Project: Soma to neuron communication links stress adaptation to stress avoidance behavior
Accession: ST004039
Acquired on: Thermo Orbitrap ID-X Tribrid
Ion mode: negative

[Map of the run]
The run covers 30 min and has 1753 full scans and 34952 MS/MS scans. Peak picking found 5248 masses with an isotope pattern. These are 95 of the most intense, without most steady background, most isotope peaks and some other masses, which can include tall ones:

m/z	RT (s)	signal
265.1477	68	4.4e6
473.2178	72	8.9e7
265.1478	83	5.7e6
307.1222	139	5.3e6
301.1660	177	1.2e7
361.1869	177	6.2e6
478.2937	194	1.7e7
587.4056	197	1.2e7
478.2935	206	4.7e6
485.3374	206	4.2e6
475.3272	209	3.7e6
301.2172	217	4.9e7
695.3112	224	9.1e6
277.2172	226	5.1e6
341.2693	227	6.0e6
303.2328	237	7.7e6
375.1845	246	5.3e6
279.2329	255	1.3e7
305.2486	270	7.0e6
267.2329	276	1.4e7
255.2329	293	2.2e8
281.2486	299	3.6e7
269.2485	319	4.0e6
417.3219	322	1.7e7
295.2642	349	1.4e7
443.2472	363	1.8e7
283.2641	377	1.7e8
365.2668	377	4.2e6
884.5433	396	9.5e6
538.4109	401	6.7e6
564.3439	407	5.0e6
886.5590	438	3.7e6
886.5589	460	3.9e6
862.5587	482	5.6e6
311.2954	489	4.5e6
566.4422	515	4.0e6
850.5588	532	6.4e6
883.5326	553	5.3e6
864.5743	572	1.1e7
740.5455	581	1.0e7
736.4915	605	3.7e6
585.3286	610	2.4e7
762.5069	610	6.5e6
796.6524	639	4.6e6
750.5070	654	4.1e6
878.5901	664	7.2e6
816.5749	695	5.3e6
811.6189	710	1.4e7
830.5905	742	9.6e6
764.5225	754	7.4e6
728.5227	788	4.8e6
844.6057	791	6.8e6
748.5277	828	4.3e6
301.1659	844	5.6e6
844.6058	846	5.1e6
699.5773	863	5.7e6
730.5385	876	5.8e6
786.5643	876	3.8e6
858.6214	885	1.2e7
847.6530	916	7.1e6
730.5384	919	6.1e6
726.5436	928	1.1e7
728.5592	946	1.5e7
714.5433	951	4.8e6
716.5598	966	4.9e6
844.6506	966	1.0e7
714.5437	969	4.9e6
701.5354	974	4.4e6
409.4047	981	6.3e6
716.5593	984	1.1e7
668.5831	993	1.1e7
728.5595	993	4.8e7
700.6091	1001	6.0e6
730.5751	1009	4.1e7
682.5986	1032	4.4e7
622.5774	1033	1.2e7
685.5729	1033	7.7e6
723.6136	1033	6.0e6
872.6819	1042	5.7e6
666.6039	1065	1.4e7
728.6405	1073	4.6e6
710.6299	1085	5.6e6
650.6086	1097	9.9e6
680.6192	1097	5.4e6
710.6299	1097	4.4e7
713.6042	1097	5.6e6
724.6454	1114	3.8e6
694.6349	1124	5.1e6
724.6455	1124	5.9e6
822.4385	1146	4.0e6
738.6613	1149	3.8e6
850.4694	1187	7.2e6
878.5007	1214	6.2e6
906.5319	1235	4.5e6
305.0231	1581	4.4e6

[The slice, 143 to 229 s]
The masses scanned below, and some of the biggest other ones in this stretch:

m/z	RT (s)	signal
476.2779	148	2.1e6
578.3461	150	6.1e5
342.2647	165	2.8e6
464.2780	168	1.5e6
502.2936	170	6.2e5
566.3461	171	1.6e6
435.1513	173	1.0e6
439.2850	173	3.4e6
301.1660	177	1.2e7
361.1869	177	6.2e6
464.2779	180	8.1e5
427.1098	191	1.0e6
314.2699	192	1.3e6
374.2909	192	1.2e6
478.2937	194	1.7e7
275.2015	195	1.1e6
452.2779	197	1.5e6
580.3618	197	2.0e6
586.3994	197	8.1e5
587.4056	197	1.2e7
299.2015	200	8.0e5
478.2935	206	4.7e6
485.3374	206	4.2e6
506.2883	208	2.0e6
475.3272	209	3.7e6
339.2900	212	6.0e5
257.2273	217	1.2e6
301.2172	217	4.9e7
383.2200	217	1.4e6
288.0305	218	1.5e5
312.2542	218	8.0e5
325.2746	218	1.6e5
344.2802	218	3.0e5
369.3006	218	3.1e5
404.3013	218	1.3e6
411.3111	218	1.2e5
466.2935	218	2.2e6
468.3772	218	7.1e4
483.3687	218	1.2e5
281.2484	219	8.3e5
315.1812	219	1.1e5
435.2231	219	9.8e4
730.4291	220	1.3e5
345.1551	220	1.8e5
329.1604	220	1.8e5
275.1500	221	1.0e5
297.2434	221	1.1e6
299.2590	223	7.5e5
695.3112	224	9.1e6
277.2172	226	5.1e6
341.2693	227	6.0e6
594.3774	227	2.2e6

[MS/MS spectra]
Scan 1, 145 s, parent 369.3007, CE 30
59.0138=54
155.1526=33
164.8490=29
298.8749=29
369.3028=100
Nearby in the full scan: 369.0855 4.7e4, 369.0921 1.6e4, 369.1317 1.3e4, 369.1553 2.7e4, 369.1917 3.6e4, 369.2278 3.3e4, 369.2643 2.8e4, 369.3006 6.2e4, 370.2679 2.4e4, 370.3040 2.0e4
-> Ion formula probably C22H41O4-. The spectrum may be mixed.

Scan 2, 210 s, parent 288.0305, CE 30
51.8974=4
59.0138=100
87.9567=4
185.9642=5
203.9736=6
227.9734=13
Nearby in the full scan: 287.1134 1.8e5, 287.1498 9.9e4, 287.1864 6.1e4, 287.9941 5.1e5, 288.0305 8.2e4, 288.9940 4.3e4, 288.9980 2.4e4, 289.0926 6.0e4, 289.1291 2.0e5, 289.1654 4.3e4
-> Formula candidates: C11H12Cl2N3O2- 0.59. Top candidate: [M-H]- of C11H13Cl2N3O2. Assuming C11H12Cl2N3O2-: fragment formulas: 227.9734 C8H4Cl2N3O-, 203.9736 C6H4Cl2N3O-, 59.0138 C2H3O2-. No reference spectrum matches. The spectrum may be mixed.

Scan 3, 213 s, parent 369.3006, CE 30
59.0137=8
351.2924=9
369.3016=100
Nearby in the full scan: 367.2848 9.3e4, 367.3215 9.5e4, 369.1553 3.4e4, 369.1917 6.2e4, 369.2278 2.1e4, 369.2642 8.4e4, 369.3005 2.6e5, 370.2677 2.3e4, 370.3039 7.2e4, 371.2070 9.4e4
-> Ion formula C22H41O4-; adduct and structure open. This scan alone may not settle the call.

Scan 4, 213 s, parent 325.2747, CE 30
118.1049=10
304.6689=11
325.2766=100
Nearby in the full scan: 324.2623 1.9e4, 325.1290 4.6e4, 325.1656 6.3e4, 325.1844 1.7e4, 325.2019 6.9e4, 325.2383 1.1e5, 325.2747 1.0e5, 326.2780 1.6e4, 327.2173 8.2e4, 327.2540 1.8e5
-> Ion formula C20H37O3-; adduct and structure open. This scan alone may not settle the call. The spectrum may be mixed.

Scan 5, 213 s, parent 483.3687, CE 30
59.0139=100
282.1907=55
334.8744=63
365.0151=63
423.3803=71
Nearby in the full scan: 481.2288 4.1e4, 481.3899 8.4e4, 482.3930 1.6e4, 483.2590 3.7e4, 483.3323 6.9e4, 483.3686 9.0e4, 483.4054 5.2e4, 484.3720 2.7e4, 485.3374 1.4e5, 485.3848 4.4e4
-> Ion formula probably C28H51O6-. Another ion of the same compound would help confirm this. The spectrum may be mixed.

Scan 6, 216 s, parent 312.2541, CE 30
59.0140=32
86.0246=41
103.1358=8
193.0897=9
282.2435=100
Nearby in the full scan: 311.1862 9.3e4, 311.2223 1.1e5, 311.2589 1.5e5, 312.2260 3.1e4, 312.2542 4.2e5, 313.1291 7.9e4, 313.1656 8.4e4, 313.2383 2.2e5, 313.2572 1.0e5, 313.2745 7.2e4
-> Ion formula C18H34NO3-; adduct and structure open. Confidence 0.90.
Assigned peaks: 59.0140: C2H3O2- | 86.0246: C3H4NO2- | 282.2435: C17H32NO2- loss of CH2O

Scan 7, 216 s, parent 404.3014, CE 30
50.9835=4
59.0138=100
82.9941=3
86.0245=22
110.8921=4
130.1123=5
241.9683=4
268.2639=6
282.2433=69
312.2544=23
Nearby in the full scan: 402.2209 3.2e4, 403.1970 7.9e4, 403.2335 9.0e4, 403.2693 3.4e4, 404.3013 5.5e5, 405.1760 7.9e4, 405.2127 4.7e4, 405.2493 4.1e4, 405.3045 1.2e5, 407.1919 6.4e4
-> Ion formula C21H42NO6-; adduct and structure open. Another ion of the same compound would help confirm this. Confidence 0.96.
Assigned peaks: 59.0138: C2H3O2- | 86.0245: C3H4NO2- | 268.2639: C17H34NO- | 282.2433: C17H32NO2- | 312.2544: C18H34NO3- loss of C3H8O3

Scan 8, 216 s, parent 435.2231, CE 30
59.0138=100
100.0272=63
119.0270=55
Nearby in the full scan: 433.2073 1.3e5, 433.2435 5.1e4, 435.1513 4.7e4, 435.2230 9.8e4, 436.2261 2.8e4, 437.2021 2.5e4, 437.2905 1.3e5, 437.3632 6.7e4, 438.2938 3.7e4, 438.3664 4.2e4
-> Ion formula probably C20H35O10-. This scan alone may not settle the call.

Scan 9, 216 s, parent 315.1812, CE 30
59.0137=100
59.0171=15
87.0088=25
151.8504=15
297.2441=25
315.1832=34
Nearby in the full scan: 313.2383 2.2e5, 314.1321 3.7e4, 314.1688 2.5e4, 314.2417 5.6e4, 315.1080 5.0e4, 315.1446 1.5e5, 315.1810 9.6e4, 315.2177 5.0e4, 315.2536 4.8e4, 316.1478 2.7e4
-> Ion formula probably C16H27O6-. Confidence 0.65. The spectrum may be mixed.
Assigned peaks: 59.0137: C2H3O2- | 87.0088: C3H3O3- | 315.1832: C16H27O6- precursor

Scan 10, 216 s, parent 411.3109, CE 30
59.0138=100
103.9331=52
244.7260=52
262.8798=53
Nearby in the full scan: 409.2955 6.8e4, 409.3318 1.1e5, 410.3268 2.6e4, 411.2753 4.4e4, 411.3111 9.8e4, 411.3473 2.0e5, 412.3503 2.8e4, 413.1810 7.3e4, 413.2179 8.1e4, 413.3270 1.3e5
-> Ion formula probably C24H43O5-. The spectrum may be mixed.

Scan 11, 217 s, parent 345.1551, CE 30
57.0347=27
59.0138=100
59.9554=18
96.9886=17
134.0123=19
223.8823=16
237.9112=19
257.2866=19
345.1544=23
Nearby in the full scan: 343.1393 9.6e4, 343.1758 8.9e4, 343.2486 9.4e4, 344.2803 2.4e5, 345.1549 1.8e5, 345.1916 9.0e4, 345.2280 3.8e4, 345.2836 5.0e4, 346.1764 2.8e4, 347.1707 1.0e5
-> Ion formula probably C16H25O8-. Confidence 0.60.
Assigned peaks: 57.0347: C3H5O- | 59.0138: C2H3O2- | 345.1544: C16H25O8- precursor

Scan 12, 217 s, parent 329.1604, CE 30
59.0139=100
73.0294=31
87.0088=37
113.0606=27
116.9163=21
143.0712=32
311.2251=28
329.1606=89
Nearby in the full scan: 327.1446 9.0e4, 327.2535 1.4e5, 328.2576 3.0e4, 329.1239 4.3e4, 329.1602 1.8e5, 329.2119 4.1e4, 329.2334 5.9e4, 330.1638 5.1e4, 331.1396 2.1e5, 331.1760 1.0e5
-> Ion formula C16H25O7-; adduct and structure open. This scan alone may not settle the call. Confidence 0.93.
Assigned peaks: 59.0139: C2H3O2- | 73.0294: C3H5O2- | 87.0088: C3H3O3- | 113.0606: C6H9O2- | 143.0712: C7H11O3- | 329.1606: C16H25O7- precursor

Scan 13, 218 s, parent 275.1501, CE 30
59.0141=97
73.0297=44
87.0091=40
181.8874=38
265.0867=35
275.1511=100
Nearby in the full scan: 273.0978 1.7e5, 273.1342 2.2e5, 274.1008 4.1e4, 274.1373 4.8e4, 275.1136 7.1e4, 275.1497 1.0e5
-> Ion formula probably C13H23O6-. Confidence 0.86.
Assigned peaks: 59.0141: C2H3O2- | 73.0297: C3H5O2- | 87.0091: C3H3O3- | 275.1511: C13H23O6- precursor

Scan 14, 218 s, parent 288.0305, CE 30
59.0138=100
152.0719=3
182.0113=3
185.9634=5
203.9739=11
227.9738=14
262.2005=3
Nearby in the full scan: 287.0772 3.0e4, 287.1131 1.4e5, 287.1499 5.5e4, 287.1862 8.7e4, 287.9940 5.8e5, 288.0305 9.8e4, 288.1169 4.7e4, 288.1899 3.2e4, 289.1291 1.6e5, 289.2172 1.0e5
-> Formula candidates: C11H12Cl2N3O2- 0.74. Top candidate: [M-H]- of C11H13Cl2N3O2. Assuming C11H12Cl2N3O2-: fragments: 227.9738 C8H4Cl2N3O-, 203.9739 C6H4Cl2N3O-, 185.9634 C6H2Cl2N3-, 59.0138 C2H3O2-. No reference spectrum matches. The spectrum may be mixed.

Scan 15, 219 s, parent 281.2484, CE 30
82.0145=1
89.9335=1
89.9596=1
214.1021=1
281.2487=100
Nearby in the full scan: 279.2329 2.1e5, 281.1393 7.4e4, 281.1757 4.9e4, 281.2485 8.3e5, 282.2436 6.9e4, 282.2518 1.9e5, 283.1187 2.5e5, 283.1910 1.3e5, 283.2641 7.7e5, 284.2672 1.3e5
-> Ion formula C18H33O2-; adduct and structure open. This scan alone may not settle the call.

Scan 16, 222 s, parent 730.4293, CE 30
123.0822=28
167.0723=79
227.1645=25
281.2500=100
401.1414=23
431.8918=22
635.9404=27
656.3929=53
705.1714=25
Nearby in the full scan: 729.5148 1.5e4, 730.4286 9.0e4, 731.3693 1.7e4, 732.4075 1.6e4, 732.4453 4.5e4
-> Ion formula probably C37H65NO11P-.

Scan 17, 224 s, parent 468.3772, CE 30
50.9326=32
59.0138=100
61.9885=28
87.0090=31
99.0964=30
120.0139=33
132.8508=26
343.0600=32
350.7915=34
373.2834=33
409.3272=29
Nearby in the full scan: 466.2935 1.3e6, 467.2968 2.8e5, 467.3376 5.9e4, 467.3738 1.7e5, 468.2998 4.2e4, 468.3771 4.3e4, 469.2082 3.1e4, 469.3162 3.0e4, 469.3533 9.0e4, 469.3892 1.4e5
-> Ion formula probably C28H51O5-. The selected precursor is its M+1 isotope peak. The spectrum may be mixed.

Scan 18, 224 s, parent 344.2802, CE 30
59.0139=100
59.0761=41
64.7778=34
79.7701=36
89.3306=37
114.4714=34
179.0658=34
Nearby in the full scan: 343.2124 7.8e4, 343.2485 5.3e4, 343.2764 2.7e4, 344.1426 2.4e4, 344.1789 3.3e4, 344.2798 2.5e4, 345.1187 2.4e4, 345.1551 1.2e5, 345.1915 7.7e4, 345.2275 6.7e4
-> Ion formula C19H38NO4-; adduct and structure open. Some main peaks are unassigned, so the spectrum may be mixed. The spectrum may be mixed.

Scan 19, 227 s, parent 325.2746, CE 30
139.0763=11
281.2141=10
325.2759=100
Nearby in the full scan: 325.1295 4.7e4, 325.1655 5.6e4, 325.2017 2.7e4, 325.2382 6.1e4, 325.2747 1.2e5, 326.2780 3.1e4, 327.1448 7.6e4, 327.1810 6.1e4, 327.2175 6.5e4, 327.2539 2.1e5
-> Ion formula C20H37O3-; adduct and structure open. This scan alone may not settle the call. Confidence 0.92. The spectrum may be mixed.
Assigned peaks: 139.0763: C8H11O2- | 325.2759: C20H37O3- precursor

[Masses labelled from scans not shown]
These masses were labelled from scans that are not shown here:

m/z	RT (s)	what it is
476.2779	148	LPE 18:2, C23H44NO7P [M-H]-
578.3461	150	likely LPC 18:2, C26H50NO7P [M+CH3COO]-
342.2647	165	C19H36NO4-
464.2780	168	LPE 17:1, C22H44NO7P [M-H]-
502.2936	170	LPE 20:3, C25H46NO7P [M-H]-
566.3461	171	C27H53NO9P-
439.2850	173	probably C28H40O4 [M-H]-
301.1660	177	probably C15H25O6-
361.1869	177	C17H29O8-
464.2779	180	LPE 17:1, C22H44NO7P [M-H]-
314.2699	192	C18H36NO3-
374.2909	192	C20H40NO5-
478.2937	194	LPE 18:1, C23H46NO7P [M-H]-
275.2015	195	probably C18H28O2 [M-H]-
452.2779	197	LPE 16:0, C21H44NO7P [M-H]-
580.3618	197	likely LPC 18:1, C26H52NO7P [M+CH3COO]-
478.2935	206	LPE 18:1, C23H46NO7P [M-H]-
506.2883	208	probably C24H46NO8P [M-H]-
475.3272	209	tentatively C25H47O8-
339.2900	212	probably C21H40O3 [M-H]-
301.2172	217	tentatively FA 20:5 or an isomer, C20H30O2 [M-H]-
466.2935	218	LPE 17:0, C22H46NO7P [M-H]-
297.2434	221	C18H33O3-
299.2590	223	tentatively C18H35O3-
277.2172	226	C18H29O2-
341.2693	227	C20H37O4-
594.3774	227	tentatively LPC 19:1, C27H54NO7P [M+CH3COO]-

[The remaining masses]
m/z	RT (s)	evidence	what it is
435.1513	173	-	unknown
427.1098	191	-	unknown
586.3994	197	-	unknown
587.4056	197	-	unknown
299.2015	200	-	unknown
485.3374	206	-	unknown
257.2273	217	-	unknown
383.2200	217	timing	probably [M-H+CH3COONa]- of the molecule that gives 301.2172 (tentatively FA 20:5 or an isomer)
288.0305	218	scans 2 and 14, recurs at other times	unknown (perhaps background, or a peak's tail)
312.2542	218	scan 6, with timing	C18H34NO3-, probably an in-source fragment of the molecule that gives 404.3013 (C21H42NO6-)
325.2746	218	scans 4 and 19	probably C20H37O3- (the spectrum may be mixed)
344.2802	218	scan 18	probably C19H38NO4- (the spectrum may be mixed)
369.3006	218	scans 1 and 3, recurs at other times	tentatively C22H41O4- (the spectrum may be mixed) (perhaps background, or a peak's tail)
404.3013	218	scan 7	probably C21H42NO6-
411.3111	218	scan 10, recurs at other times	tentatively C24H43O5- (the spectrum may be mixed) (perhaps background, or a peak's tail)
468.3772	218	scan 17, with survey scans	probably an isotope peak of 467.3739
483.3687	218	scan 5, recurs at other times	tentatively C28H51O6- (the spectrum may be mixed) (perhaps background, or a peak's tail)
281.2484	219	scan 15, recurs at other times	probably C18H33O2- (perhaps background, or a peak's tail)
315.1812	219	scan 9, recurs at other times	tentatively C16H27O6- (the spectrum may be mixed) (perhaps background, or a peak's tail)
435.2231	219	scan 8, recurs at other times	tentatively C20H35O10- (perhaps background, or a peak's tail)
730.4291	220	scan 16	tentatively C37H65NO11P-
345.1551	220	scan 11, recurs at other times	tentatively C16H25O8- (perhaps background, or a peak's tail)
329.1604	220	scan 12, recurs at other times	probably C16H25O7- (perhaps background, or a peak's tail)
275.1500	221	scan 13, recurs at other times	tentatively C13H23O6- (perhaps background, or a peak's tail)
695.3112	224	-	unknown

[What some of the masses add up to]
- At 217 s, 2 masses probably come from one molecule, tentatively FA 20:5 or an isomer (C20H30O2): 301.2172 [M-H]- and 383.2200 [M-H+CH3COONa]-.